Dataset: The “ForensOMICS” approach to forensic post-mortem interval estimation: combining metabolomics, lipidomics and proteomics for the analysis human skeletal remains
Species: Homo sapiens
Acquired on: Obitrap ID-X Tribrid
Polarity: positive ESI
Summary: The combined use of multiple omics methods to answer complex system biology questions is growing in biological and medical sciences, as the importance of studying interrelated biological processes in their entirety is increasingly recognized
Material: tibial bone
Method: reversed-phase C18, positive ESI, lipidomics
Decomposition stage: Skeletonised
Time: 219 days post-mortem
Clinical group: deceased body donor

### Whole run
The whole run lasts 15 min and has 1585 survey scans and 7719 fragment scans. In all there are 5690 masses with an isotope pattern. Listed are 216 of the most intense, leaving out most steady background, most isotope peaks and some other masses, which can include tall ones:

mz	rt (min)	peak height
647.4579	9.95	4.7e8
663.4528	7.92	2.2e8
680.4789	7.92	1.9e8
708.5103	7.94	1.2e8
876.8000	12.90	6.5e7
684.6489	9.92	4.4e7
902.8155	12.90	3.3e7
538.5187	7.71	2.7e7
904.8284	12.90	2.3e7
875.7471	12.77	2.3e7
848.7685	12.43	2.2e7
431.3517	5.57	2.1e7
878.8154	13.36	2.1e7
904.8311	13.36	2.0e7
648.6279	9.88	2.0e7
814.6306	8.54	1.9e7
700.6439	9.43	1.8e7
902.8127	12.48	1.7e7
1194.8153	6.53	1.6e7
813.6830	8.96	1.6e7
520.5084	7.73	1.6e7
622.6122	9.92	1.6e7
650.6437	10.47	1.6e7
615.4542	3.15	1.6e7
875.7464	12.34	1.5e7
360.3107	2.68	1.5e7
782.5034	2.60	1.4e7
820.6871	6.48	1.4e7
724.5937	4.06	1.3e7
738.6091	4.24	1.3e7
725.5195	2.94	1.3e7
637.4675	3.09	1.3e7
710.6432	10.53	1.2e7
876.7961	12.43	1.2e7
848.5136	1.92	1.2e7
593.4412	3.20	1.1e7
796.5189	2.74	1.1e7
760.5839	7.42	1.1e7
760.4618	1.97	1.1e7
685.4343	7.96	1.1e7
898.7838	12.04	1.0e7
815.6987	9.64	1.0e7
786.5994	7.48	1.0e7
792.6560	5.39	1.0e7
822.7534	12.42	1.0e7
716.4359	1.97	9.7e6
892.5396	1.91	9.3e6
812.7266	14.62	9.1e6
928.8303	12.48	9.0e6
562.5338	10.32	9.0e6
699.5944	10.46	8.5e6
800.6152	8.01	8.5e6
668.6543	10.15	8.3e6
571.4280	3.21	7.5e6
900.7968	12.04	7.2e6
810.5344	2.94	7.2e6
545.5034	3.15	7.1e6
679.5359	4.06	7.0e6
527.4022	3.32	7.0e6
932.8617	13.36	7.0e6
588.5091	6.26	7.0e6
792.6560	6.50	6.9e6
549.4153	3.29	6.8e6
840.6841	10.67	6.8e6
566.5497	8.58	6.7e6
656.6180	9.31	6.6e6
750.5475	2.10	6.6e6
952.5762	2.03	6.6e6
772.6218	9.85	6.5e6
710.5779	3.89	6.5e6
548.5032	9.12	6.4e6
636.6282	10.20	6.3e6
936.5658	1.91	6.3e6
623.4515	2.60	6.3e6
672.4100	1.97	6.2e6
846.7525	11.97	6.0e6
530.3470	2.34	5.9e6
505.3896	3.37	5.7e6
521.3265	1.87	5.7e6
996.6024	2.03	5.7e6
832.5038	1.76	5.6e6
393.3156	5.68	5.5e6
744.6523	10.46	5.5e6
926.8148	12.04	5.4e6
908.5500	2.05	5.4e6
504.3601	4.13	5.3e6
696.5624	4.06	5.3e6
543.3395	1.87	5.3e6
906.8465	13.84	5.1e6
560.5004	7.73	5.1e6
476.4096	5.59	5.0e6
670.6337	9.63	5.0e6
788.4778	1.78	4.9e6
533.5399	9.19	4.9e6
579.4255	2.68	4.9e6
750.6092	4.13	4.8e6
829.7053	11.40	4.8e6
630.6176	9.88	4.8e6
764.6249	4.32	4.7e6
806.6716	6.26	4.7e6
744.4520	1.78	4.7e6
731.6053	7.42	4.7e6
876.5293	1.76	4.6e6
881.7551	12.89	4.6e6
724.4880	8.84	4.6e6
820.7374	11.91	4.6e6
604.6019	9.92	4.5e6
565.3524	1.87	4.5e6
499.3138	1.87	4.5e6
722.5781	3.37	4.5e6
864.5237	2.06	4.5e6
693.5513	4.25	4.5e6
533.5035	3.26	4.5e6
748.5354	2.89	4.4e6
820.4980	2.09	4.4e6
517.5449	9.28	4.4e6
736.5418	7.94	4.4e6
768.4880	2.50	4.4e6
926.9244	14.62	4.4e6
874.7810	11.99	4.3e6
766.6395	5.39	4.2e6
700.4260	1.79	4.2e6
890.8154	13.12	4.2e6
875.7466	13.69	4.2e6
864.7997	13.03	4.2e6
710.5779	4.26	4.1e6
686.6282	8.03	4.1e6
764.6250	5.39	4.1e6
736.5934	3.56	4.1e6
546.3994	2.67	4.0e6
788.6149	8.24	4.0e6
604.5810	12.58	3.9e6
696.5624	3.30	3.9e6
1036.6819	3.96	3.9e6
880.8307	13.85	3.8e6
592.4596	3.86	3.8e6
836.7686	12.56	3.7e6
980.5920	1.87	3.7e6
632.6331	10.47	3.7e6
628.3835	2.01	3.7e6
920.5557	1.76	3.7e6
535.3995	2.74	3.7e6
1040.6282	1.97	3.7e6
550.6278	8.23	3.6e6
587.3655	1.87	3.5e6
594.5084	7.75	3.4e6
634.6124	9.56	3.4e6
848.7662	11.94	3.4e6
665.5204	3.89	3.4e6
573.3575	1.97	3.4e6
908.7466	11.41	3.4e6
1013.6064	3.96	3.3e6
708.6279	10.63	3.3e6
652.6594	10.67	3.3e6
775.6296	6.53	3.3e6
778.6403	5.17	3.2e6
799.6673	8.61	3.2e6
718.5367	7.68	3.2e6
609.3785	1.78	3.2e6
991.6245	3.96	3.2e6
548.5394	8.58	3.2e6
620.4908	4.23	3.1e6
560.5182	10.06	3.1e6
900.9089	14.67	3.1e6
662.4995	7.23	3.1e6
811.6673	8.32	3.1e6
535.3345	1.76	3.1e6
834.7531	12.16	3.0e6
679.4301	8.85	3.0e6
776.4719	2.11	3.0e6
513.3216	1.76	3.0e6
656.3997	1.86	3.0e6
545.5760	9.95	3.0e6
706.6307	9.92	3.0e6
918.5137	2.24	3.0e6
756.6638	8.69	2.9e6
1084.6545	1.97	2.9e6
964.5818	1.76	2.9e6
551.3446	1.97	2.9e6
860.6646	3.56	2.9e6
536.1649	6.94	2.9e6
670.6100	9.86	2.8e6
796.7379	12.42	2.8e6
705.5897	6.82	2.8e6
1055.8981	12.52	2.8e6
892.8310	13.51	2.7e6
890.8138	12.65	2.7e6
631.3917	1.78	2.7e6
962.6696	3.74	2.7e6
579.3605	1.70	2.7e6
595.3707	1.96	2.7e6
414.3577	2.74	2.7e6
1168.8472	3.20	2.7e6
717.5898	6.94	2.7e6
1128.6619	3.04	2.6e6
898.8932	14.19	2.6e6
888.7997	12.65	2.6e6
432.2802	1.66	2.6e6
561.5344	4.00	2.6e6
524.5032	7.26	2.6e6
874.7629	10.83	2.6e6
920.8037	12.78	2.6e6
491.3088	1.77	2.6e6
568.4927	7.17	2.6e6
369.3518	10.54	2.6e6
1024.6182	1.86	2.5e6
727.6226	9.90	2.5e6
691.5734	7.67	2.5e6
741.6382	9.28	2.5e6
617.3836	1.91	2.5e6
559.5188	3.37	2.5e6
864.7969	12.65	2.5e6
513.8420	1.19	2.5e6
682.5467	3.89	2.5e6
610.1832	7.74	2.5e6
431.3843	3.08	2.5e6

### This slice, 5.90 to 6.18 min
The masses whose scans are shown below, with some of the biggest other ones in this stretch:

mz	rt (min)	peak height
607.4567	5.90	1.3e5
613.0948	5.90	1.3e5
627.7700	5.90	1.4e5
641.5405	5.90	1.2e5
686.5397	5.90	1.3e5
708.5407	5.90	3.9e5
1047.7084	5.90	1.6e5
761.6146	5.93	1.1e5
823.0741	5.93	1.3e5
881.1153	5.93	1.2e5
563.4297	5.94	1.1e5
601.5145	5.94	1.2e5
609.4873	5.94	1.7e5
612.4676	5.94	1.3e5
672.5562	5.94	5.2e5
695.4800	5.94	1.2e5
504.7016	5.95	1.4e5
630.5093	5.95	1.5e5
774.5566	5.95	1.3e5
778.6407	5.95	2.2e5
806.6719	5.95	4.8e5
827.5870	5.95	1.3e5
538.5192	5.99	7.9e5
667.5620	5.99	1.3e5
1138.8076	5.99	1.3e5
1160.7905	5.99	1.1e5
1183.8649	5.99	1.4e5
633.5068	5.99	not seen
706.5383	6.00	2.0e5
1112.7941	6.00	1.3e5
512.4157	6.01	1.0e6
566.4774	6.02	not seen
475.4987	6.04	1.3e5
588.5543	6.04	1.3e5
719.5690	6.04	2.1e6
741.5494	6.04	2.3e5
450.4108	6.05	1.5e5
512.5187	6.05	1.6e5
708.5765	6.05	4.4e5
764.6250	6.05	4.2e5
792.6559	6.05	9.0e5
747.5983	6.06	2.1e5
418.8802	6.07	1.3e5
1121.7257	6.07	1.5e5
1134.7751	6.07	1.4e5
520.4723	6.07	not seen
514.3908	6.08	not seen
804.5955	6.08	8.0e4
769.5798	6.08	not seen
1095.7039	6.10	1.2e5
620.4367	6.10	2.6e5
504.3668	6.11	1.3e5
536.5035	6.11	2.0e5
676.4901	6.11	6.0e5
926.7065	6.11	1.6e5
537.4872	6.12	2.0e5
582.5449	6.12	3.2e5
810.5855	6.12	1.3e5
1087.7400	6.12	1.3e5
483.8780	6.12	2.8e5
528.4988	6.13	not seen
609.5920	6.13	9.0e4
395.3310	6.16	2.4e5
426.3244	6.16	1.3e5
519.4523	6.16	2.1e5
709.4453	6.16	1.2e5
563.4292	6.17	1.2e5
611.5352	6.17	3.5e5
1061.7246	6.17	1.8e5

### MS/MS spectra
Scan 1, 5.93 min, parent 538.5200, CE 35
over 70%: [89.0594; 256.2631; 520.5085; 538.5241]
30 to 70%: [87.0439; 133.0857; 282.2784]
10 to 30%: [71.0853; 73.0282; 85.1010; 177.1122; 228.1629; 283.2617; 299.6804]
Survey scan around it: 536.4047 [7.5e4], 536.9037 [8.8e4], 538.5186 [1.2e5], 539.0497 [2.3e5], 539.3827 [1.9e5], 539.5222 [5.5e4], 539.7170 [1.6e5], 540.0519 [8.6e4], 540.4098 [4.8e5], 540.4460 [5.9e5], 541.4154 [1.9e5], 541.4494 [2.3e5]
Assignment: Neutral losses: H2O to 520.5085. Small ions: 89.0594 C4H9O2+, 87.0439 C4H7O2+, 85.1010 C6H13+, 73.0282 C3H5O2+, 71.0853 C5H11+. Often a marker: 89.0594 (polyethylene glycol unit); isomers are possible. Formula: undetermined. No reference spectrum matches. The spectrum may be mixed.

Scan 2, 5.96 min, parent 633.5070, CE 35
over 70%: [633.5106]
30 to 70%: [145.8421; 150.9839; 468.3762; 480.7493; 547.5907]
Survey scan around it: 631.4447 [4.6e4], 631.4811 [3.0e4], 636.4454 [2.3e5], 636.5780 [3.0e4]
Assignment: Reads as inorganic or metal-containing ion.

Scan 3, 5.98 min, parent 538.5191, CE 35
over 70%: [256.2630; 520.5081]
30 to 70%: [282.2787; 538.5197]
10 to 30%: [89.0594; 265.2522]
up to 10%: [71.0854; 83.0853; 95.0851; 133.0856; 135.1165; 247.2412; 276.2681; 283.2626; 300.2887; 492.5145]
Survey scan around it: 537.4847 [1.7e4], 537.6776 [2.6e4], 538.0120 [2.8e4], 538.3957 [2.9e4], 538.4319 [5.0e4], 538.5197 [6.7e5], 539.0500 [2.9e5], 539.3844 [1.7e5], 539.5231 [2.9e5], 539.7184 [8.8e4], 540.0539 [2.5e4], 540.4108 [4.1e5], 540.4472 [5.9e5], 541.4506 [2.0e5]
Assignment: Ion C34H68NO3+, likely [M+H]+ of C34H67NO3; structure open.
Candidates for C34H67NO3 [M+H]+, with the chance of each: 12% N-palmitoyl-3-ketodihydrosphingosine, CCCCCCCCCCCCCCCC(=O)NC(CO)C(=O)CCCCCCCCCCCCCCC; 88% none of these
Fragment ions: 71.0854: C5H11+; 83.0853: C6H11+; 95.0851: C7H11+; 135.1165: C10H15+; 247.2412: C18H31+; 256.2630: C16H34NO+; 265.2522: C18H33O+; 276.2681: C19H34N+; 282.2787: C18H36NO+; 283.2626: C18H35O2+; 300.2887: C18H38NO2+; 520.5081: C34H66NO2+ loss of H2O; 538.5197: C34H68NO3+ precursor

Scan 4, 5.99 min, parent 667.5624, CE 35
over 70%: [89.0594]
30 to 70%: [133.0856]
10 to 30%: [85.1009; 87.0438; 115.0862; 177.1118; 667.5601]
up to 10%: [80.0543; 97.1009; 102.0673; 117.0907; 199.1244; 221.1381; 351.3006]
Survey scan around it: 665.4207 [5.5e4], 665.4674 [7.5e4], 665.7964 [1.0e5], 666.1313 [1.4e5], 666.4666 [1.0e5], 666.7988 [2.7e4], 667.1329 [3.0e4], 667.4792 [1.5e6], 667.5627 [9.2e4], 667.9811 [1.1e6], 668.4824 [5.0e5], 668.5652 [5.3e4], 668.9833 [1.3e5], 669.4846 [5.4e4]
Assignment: Small ions: 117.0907 C6H13O2+, 115.0862 C5H11N2O+, 97.1009 C7H13+, 89.0594 C4H9O2+, 87.0438 C4H7O2+, 85.1009 C6H13+. Often a marker: 89.0594 (polyethylene glycol unit); isomers are possible. Formula: undetermined. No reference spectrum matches. The spectrum may be mixed.

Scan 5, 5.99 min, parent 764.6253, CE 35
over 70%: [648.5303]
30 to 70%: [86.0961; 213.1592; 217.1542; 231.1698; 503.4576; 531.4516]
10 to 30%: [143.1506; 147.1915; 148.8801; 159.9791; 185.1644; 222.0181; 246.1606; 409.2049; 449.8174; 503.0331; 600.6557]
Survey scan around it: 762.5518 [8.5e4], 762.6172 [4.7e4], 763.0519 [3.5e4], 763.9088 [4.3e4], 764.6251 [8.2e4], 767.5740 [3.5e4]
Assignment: Small ions: 86.0961 C5H12N+. Often a marker: 86.0961 (leucine or isoleucine immonium); isomers are possible. Formula: undetermined. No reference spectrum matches.

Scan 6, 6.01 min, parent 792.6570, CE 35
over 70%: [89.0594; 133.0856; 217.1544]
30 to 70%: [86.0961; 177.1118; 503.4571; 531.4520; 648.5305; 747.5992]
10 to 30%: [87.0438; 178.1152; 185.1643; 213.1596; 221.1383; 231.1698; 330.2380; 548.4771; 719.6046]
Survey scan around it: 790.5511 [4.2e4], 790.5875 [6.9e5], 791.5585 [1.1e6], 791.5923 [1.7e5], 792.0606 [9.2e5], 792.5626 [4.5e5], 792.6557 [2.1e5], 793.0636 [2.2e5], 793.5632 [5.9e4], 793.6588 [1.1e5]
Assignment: Neutral losses: C2H7N to 747.5992. Small ions: 89.0594 C4H9O2+, 87.0438 C4H7O2+, 86.0961 C5H12N+. Often a marker: 89.0594 (polyethylene glycol unit), 86.0961 (leucine or isoleucine immonium); isomers are possible. Formula: undetermined. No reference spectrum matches. The spectrum may be mixed.

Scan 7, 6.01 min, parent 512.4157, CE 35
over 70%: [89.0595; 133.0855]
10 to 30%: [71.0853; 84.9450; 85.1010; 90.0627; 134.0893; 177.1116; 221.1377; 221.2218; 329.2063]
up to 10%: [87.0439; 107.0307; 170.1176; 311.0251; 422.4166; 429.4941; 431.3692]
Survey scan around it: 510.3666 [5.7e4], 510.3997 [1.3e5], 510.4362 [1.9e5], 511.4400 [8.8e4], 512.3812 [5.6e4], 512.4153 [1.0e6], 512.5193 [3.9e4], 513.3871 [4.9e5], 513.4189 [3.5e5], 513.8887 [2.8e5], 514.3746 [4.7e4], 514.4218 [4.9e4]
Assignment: Tentatively Dodecylheptaglycol, CCCCCCCCCCCCOCCOCCOCCOCCOCCOCCOCCO or a related isomer (C26H54O8, [M+NH4]+).
Candidates for C26H54O8 [M+NH4]+, with the chance of each: 36% Dodecylheptaglycol, CCCCCCCCCCCCOCCOCCOCCOCCOCCOCCOCCO; 64% none of these
Fragment ions: 71.0853: C5H11+; 85.1010: C6H13+; 87.0439: C4H7O2+; 89.0595: C4H9O2+; 170.1176: C9H16NO2+; 177.1116: C8H17O4+; 221.1377: C10H21O5+

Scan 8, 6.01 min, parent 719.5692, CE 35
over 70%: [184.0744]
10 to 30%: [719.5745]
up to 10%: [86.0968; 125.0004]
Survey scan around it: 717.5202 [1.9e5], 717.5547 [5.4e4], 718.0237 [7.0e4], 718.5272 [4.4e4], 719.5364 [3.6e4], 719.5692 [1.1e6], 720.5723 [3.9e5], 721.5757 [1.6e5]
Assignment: Ion C39H80N2O7P+, likely [M+H]+ of C39H79N2O7P; structure open.
Fragment ions: 86.0968: C5H12N+; 125.0004: C2H6O4P+; 719.5745: C39H80N2O7P+ precursor

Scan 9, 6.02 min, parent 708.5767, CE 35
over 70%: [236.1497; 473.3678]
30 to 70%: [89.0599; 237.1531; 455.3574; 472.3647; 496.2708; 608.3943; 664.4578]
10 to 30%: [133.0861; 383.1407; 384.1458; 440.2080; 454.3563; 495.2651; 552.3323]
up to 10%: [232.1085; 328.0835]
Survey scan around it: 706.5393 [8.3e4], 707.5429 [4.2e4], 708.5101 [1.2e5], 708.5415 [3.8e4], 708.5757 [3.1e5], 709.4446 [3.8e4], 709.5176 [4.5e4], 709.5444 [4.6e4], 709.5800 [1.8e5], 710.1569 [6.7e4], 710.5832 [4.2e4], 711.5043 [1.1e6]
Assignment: Ion formula probably C42H78NO7+.

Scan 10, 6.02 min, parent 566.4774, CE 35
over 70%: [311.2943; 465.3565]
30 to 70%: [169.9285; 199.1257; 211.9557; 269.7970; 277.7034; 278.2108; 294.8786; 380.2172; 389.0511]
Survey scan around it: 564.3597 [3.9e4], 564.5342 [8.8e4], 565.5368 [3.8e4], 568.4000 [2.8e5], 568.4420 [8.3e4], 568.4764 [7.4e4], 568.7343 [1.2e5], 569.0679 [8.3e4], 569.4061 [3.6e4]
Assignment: Ion formula probably C34H64NO5+. This scan alone may not settle the call.

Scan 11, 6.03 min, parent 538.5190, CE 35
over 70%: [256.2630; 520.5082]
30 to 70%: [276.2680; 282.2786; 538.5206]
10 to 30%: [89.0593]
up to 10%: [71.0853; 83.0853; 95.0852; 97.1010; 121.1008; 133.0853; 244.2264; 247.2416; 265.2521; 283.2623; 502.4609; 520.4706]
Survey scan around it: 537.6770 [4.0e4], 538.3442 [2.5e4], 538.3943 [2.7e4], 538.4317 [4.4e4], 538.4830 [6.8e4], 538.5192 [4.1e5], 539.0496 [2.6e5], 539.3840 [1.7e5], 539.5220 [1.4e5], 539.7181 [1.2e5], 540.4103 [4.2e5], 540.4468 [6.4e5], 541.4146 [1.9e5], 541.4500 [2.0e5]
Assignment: Ion C34H68NO3+, likely [M+H]+ of C34H67NO3; structure open. Likely class: Sphingolipids. The spectrum may be mixed.
Candidates for C34H67NO3 [M+H]+, with the chance of each: 12% N-palmitoyl-3-ketodihydrosphingosine, CCCCCCCCCCCCCCCC(=O)NC(CO)C(=O)CCCCCCCCCCCCCCC; 88% none of these
Fragment ions: 71.0853: C5H11+; 83.0853: C6H11+; 95.0852: C7H11+; 97.1010: C7H13+; 121.1008: C9H13+; 244.2264: C14H30NO2+; 247.2416: C18H31+; 256.2630: C16H34NO+; 265.2521: C18H33O+; 276.2680: C19H34N+; 282.2786: C18H36NO+; 283.2623: C18H35O2+; 520.5082: C34H66NO2+ loss of H2O; 538.5206: C34H68NO3+ precursor

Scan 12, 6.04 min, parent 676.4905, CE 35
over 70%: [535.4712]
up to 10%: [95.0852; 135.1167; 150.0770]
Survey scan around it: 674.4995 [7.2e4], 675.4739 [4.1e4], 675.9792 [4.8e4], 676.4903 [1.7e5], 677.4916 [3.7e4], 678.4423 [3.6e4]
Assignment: Lipid: PE 31:1 (C36H70NO8P, [M+H]+).
Fragment ions: 95.0852: C7H11+; 135.1167: C10H15+; 535.4712: C34H63O4+

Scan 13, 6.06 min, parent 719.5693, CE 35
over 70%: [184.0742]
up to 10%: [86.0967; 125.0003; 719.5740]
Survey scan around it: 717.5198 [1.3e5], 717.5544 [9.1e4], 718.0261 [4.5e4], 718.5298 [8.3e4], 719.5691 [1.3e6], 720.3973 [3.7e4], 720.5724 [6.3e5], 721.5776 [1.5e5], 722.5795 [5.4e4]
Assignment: Ion C39H80N2O7P+, likely [M+H]+ of C39H79N2O7P; structure open.
Fragment ions: 86.0967: C5H12N+; 125.0003: C2H6O4P+; 719.5740: C39H80N2O7P+ precursor

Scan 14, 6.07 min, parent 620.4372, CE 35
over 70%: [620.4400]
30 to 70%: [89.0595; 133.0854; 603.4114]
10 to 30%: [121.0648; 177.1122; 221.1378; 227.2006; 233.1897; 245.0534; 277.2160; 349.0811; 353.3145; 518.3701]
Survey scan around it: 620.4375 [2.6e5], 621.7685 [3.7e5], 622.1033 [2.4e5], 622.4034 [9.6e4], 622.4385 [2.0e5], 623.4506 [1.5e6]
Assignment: Neutral losses: NH3 to 603.4114. Small ions: 121.0648 C8H9O+, 89.0595 C4H9O2+. Often a marker: 89.0595 (polyethylene glycol unit); isomers are possible. Formula: undetermined. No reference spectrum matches.

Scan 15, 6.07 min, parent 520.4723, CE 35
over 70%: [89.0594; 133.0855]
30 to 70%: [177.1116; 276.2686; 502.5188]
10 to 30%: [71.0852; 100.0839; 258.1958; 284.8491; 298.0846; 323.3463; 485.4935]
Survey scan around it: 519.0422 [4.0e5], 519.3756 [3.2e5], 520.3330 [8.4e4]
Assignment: Small ions: 89.0594 C4H9O2+, 71.0852 C5H11+. Often a marker: 89.0594 (polyethylene glycol unit); isomers are possible. Formula: undetermined. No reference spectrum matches.

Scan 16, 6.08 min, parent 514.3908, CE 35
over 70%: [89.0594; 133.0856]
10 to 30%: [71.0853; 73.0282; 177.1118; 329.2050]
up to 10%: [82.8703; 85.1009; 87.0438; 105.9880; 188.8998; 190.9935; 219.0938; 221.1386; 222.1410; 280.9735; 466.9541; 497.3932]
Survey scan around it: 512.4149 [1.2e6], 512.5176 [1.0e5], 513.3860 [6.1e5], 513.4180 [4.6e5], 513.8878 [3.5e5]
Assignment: Small ions: 89.0594 C4H9O2+, 87.0438 C4H7O2+, 85.1009 C6H13+, 73.0282 C3H5O2+, 71.0853 C5H11+. Often a marker: 89.0594 (polyethylene glycol unit); isomers are possible. Formula: undetermined. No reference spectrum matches.

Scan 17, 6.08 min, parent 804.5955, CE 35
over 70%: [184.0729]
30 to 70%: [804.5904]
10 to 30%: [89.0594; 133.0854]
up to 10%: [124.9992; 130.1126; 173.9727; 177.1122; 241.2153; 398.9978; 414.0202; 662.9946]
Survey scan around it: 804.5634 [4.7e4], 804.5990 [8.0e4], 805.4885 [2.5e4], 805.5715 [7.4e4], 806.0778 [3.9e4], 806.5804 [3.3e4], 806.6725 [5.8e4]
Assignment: Small ions: 89.0594 C4H9O2+. Formula: undetermined. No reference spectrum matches.

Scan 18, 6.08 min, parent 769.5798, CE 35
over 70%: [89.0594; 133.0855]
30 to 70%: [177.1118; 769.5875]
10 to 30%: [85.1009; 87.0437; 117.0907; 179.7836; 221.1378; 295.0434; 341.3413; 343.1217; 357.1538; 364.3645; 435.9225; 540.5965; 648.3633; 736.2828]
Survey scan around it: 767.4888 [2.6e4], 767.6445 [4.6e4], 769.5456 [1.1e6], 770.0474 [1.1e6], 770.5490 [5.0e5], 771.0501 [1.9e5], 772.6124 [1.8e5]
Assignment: Small ions: 117.0907 C6H13O2+, 89.0594 C4H9O2+, 87.0437 C4H7O2+, 85.1009 C6H13+. Often a marker: 89.0594 (polyethylene glycol unit); isomers are possible. Formula: undetermined. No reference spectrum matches.

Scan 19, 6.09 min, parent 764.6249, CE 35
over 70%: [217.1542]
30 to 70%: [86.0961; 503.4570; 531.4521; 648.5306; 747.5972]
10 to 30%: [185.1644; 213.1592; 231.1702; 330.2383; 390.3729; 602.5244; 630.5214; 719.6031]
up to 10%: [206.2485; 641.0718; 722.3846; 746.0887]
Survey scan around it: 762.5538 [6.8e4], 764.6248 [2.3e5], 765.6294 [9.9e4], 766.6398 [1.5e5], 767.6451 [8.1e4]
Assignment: Ion formula probably C43H82N5O6+.
Fragment ions: 86.0961: C5H12N+; 185.1644: C10H21N2O+; 213.1592: C11H21N2O2+; 217.1542: C10H21N2O3+; 231.1702: C11H23N2O3+; 330.2383: C16H32N3O4+; 390.3729: C26H48NO+; 503.4570: C32H59N2O2+; 531.4521: C33H59N2O3+; 602.5244: C37H68N3O3+; 719.6031: C42H79N4O5+ loss of CH3NO; 747.5972: C43H79N4O6+ loss of NH3

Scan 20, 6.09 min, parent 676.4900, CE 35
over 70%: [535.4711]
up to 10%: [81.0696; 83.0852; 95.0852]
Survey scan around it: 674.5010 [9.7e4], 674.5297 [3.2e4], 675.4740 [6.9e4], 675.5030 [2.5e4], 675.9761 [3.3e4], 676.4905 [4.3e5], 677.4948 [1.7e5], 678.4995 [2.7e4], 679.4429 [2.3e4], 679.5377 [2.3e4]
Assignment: Level 3: PE 31:1 | C36H70NO8P | [M+H]+. Sum composition; the individual chains are not resolved.
Fragment ions: 81.0696: C6H9+; 83.0852: C6H11+; 95.0852: C7H11+; 535.4711: C34H63O4+

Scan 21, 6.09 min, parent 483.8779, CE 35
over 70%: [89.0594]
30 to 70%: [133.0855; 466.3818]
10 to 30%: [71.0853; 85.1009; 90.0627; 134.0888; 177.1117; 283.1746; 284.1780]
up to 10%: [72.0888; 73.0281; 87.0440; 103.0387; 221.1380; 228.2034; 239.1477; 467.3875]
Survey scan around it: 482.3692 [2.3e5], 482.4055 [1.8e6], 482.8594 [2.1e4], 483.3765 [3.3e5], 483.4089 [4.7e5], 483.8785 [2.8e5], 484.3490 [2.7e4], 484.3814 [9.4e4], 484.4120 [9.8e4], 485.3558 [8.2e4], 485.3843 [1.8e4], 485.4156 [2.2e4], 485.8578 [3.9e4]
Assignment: Small ions: 103.0387 C4H7O3+, 89.0594 C4H9O2+, 87.0440 C4H7O2+, 85.1009 C6H13+, 73.0281 C3H5O2+, 71.0853 C5H11+. Often a marker: 89.0594 (polyethylene glycol unit); isomers are possible. Formula: undetermined. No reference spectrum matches. The spectrum may be mixed.

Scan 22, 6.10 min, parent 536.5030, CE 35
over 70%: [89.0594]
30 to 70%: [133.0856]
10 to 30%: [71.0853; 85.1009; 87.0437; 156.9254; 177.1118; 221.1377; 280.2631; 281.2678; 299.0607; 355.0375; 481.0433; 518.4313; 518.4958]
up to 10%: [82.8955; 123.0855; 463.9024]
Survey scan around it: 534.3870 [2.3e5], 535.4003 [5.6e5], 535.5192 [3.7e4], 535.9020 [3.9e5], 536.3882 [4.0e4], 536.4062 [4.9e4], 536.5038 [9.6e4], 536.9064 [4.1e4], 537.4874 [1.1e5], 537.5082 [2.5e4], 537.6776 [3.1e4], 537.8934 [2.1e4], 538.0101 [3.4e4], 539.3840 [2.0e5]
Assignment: Small ions: 89.0594 C4H9O2+, 87.0437 C4H7O2+, 85.1009 C6H13+, 71.0853 C5H11+. Often a marker: 89.0594 (polyethylene glycol unit); isomers are possible. Formula: undetermined. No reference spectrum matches. The spectrum may be mixed.

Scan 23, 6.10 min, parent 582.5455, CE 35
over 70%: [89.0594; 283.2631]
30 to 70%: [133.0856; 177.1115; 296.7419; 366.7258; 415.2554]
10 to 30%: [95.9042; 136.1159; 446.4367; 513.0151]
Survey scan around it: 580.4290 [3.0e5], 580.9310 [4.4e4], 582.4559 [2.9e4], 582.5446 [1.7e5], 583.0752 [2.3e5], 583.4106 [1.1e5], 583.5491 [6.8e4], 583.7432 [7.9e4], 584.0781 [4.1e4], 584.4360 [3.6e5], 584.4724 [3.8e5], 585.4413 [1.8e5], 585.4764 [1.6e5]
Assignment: Ion formula probably C36H72NO4+. The spectrum may be mixed.
Fragment ions: 283.2631: C18H35O2+

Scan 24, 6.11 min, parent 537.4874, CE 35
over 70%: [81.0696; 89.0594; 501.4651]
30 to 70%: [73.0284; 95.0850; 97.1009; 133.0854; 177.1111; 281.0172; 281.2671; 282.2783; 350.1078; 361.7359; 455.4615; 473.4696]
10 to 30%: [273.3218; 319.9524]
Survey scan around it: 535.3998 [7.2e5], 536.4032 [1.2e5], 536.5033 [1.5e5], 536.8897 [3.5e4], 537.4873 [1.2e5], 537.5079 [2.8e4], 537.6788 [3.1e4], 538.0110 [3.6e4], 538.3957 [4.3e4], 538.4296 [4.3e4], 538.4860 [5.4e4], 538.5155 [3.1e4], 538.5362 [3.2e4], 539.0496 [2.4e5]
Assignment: Ion formula probably C34H65O4+. The spectrum may be mixed.
Fragment ions: 73.0284: C3H5O2+; 81.0696: C6H9+; 95.0850: C7H11+; 97.1009: C7H13+; 473.4696: C33H61O+ loss of CH2O2 + H2O; 501.4651: C34H61O2+ loss of 2 H2O

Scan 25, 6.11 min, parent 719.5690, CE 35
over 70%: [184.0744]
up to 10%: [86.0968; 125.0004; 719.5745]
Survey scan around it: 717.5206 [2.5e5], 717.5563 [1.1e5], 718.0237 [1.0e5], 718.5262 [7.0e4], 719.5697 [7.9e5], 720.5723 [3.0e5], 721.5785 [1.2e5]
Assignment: Ion C39H80N2O7P+, likely [M+H]+ of C39H79N2O7P; structure open.
Fragment ions: 86.0968: C5H12N+; 719.5745: C39H80N2O7P+ precursor

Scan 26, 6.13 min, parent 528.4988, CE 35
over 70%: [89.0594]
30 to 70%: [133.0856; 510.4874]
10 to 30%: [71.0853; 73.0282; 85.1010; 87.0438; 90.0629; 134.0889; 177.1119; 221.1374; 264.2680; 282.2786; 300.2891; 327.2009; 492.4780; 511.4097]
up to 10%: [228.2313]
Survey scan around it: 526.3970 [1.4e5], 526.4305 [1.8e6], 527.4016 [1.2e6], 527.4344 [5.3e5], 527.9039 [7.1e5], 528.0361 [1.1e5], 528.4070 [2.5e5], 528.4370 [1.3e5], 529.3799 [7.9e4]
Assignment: Ion C32H66NO4+, likely [M+H]+ of C32H65NO4; structure open.
Fragment ions: 71.0853: C5H11+; 73.0282: C3H5O2+; 85.1010: C6H13+; 87.0438: C4H7O2+; 228.2313: C14H30NO+; 264.2680: C18H34N+; 282.2786: C18H36NO+; 300.2891: C18H38NO2+; 510.4874: C32H64NO3+ loss of H2O

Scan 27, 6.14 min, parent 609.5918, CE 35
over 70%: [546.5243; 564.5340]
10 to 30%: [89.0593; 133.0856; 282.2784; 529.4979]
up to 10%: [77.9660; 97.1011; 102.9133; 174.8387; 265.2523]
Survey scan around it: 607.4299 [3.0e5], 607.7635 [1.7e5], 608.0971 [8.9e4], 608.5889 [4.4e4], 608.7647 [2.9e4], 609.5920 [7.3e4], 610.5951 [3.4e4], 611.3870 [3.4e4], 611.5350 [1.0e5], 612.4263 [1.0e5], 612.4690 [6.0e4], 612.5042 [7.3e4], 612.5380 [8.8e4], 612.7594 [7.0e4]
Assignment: Neutral losses: C2H7N to 564.5340. Small ions: 97.1011 C7H13+, 89.0593 C4H9O2+. Often a marker: 89.0593 (polyethylene glycol unit); isomers are possible. Formula: undetermined. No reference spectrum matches.

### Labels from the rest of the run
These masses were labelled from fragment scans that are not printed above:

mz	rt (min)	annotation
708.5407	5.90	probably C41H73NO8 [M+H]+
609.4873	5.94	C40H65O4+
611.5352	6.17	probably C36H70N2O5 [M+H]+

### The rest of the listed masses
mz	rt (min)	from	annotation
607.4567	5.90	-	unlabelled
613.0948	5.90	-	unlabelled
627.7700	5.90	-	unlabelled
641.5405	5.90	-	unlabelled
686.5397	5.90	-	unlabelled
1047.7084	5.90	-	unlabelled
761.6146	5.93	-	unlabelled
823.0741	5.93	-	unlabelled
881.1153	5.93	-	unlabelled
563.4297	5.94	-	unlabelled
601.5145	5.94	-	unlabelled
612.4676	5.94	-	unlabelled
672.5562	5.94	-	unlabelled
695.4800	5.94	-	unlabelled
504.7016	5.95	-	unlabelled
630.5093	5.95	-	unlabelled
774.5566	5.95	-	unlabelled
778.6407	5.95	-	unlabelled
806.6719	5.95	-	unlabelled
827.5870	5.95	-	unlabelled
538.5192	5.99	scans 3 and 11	probably C34H67NO3 [M+H]+
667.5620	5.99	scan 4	unlabelled
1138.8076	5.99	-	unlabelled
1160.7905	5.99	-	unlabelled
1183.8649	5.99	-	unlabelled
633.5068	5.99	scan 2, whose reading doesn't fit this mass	unlabelled
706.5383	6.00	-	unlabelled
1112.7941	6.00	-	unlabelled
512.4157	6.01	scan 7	tentatively Dodecylheptaglycol or an isomer, C26H54O8 [M+NH4]+, usually a lab contaminant
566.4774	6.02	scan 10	tentatively C34H64NO5+ (not in the survey scan, so doubtful)
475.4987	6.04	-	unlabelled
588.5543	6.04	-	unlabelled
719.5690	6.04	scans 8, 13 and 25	probably C39H79N2O7P [M+H]+
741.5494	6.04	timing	probably [M+Na]+ of the molecule that gives 719.5690 (C39H79N2O7P)
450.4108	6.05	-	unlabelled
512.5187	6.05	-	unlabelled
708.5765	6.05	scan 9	tentatively C42H78NO7+
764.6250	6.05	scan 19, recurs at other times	tentatively C43H82N5O6+ (perhaps background, or a peak's tail)
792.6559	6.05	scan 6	unlabelled
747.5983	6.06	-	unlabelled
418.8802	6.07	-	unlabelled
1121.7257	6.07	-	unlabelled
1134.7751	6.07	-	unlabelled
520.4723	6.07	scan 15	unlabelled
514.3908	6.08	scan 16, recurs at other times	unlabelled (perhaps background, or a peak's tail)
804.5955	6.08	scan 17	unlabelled
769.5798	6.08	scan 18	unlabelled
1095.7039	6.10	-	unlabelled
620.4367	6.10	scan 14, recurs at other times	unlabelled (perhaps background, or a peak's tail)
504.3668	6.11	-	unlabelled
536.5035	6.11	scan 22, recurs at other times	unlabelled (perhaps background, or a peak's tail)
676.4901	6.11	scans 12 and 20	PE 31:1, C36H70NO8P [M+H]+
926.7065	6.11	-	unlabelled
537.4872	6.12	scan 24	tentatively C34H65O4+ (the spectrum may be mixed)
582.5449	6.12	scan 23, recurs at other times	tentatively C36H72NO4+ (the spectrum may be mixed) (perhaps background, or a peak's tail)
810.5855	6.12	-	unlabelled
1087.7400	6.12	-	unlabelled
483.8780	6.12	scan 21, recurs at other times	unlabelled (perhaps background, or a peak's tail)
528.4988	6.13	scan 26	probably C32H65NO4 [M+H]+ (not in the survey scan, so doubtful)
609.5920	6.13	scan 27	unlabelled
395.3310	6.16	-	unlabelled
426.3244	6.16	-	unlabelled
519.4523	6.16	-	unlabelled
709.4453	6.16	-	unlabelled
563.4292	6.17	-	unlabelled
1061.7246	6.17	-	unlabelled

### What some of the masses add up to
- At 6.04 min, 2 masses probably come from one molecule, C39H79N2O7P: 719.5690 [M+H]+ and 741.5494 [M+Na]+.